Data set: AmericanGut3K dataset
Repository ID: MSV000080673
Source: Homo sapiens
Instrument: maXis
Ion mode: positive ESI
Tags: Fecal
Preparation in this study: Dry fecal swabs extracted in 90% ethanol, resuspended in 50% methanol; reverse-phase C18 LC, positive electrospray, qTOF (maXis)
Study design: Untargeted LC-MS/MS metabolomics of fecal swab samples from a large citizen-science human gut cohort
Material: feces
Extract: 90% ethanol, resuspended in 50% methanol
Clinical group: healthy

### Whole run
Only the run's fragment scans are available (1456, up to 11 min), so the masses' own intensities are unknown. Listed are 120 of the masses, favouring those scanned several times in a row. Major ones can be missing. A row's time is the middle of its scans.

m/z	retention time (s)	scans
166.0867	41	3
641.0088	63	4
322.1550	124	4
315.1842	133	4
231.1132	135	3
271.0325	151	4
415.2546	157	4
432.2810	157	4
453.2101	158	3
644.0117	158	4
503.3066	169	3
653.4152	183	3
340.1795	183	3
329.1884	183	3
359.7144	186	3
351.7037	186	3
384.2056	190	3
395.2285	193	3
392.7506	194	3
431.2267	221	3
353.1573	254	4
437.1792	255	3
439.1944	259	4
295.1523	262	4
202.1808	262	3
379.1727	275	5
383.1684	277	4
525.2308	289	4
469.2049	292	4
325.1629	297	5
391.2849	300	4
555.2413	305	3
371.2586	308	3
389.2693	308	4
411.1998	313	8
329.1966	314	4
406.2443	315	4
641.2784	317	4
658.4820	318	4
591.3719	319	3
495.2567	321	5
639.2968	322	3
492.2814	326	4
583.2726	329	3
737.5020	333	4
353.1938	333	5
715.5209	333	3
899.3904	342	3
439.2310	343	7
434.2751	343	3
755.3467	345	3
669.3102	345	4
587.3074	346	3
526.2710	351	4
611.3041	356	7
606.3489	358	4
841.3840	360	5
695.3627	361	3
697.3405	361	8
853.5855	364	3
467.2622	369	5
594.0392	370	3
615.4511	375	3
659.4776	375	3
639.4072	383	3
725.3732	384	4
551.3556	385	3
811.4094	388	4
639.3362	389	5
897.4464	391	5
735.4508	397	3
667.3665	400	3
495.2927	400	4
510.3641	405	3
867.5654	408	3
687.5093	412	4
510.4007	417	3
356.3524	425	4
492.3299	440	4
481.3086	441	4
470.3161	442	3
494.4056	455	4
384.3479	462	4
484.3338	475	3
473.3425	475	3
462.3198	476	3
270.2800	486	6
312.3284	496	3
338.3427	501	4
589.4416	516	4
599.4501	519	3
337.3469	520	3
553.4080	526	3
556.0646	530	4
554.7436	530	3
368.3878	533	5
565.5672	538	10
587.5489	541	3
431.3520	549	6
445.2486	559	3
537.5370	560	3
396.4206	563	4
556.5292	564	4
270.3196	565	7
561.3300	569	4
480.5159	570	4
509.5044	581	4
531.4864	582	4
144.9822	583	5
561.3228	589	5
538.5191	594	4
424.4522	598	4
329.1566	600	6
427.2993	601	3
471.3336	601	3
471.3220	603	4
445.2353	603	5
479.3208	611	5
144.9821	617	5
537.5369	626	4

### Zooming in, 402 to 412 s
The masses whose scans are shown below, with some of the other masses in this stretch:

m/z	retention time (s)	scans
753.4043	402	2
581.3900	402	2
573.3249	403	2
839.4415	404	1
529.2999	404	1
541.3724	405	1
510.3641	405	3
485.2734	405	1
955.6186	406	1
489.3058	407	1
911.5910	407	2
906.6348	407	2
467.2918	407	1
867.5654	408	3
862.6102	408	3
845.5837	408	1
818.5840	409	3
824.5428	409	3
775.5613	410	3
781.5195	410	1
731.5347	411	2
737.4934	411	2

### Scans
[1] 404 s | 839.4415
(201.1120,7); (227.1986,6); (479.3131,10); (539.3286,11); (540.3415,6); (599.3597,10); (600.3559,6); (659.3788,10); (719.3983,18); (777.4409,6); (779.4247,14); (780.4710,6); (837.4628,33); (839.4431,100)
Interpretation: Tentative composition C41H68NaO16+. A better scan would help confirm this. Confidence 0.78.
Peak formulas, by exact mass:
- 839.4431 C41H68NaO16+ precursor
- 779.4247 C41H63O14+
- 777.4409 C40H66NaO13+
- 659.3788 C35H56NaO10+
- 599.3597 C28H55O13+
- 540.3415 C31H49NaO6+•
- 479.3131 C29H44NaO4+
- 227.1986 C14H27O2+
- 201.1120 C10H17O4+

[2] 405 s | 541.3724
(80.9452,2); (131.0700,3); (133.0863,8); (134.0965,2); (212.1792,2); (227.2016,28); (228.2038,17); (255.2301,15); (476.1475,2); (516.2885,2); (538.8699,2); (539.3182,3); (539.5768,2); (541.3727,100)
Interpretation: Tentative composition C30H53O8+.

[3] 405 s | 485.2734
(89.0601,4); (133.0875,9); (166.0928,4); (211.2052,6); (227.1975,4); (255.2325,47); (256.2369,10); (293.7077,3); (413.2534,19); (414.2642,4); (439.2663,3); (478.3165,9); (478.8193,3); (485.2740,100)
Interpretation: Tentative composition C25H41O9+. The call may need more than this one scan. Confidence 0.57.
Peak formulas, by exact mass:
- 485.2740 C25H41O9+ precursor
- 439.2663 C24H39O7+
- 413.2534 C22H37O7+
- 255.2325 C16H31O2+
- 211.2052 C14H27O+
- 89.0601 C4H9O2+

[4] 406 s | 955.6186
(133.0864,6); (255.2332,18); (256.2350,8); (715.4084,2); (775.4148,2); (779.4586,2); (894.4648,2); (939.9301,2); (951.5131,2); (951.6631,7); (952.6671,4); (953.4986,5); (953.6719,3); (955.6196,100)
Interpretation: Ion formula C46H92NaO18+; adduct and structure open. This ion alone may not settle the call.

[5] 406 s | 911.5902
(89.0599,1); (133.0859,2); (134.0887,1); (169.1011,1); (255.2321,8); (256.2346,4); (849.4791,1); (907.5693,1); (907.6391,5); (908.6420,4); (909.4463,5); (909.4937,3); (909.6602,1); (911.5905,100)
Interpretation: [M+Na]+ of C44H88O17; probably CCCCCCCCCCCCCC(=O)OCCOCCOCCOCCOCCOCCOCCOCCOCCOCCOCCOCCOCCOCCOCCO or a near isomer.

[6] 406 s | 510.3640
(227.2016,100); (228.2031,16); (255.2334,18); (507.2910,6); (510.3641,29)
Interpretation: Tentative composition C25H52NO9+. A better scan would help confirm this.

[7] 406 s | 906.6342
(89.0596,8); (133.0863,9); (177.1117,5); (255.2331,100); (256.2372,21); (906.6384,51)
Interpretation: Elutes with scan 5, and together they fit one molecule, C44H88O17, as [M+Na]+ there and [M+NH4]+ here. Without that clue: Tentative composition C62H84NO4+. This ion alone may not settle the call.

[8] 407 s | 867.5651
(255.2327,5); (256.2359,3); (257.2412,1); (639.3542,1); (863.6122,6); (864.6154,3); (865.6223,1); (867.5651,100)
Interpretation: Tentative composition C42H84NaO16+. This ion alone may not settle the call.

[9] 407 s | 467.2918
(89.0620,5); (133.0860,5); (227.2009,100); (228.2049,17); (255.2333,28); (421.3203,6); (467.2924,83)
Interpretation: Tentatively Menaquinone-4, CC(C)=CCCC(C)=CCCC(C)=CCCC(C)=CCC1=C(C)C(=O)c2ccccc2C1=O (C31H40O2, [M+Na]+). A better scan would help confirm this. Confidence 0.53.
Chance of each structure for C31H40O2 [M+Na]+:
- Menaquinone-4, CC(C)=CCCC(C)=CCCC(C)=CCCC(C)=CCC1=C(C)C(=O)c2ccccc2C1=O: 0.53
- something else: 0.47
Peak formulas, by exact mass:
- 467.2924 C31H40NaO2+ precursor
- 227.2009 C14H27O2+

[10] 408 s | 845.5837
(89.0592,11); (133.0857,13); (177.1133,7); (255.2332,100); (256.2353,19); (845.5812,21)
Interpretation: Tentative composition C42H85O16+. This ion alone may not settle the call.

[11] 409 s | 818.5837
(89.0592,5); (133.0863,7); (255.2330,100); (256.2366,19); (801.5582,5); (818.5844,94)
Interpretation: Tentative composition C40H84NO15+. A better scan would help confirm this.

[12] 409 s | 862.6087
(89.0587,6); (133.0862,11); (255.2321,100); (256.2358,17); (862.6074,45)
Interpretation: [M+NH4]+ of C42H84O16; probably CCCCCCCCCCCCCC(=O)OCCOCCOCCOCCOCCOCCOCCOCCOCCOCCOCCOCCOCCOCCO or a near isomer. Confidence 0.78. Class: Fatty Acyls.
Peak formulas, by exact mass:
- 862.6074 C42H88NO16+ precursor
- 255.2321 C16H31O2+
- 133.0862 C6H13O3+
- 89.0587 C4H9O2+

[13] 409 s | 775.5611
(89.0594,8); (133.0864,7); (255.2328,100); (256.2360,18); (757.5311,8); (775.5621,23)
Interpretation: Tentative composition C39H81O14+. What was isolated is the M+2 isotope of that ion. Confidence 0.66.

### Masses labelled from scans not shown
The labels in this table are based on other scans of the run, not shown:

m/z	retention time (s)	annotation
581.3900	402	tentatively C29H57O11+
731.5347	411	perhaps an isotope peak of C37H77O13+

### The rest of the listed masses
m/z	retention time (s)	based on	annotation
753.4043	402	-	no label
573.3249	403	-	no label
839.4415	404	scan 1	tentatively C41H68NaO16+
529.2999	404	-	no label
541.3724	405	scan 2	tentatively C30H53O8+
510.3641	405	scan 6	tentatively C25H52NO9+
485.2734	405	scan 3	tentatively C25H41O9+
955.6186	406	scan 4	probably C46H92NaO18+
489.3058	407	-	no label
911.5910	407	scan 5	likely CCCCCCCCCCCCCC(=O)OCCOCCOCCOCCOCCOCCOCCOCCOCCOCCOCCOCCOCCOCCOCCO or an isomer, C44H88O17 [M+Na]+, usually a lab contaminant
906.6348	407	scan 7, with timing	tentatively C62H84NO4+, though it may just be [M+NH4]+ of the molecule that gives 911.5910 (C44H88O17), usually a lab contaminant
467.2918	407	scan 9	tentatively Menaquinone-4, C31H40O2 [M+Na]+
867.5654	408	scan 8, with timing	probably [M+Na]+ of the molecule that gives 862.6102 (C42H84O16), usually a lab contaminant
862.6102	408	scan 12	likely CCCCCCCCCCCCCC(=O)OCCOCCOCCOCCOCCOCCOCCOCCOCCOCCOCCOCCOCCOCCO or an isomer, C42H84O16 [M+NH4]+, usually a lab contaminant
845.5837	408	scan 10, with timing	probably [M+H]+ of the molecule that gives 862.6102 (C42H84O16), usually a lab contaminant
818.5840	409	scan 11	tentatively C40H84NO15+
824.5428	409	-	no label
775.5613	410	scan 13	perhaps an isotope peak of C39H81O14+
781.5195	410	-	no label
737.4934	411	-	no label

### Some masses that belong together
- At 408 s, 3 masses probably come from one molecule, likely CCCCCCCCCCCCCC(=O)OCCOCCOCCOCCOCCOCCOCCOCCOCCOCCOCCOCCOCCOCCO or an isomer (C42H84O16), usually a lab contaminant: 862.6102 [M+NH4]+, 845.5837 [M+H]+ and 867.5654 [M+Na]+.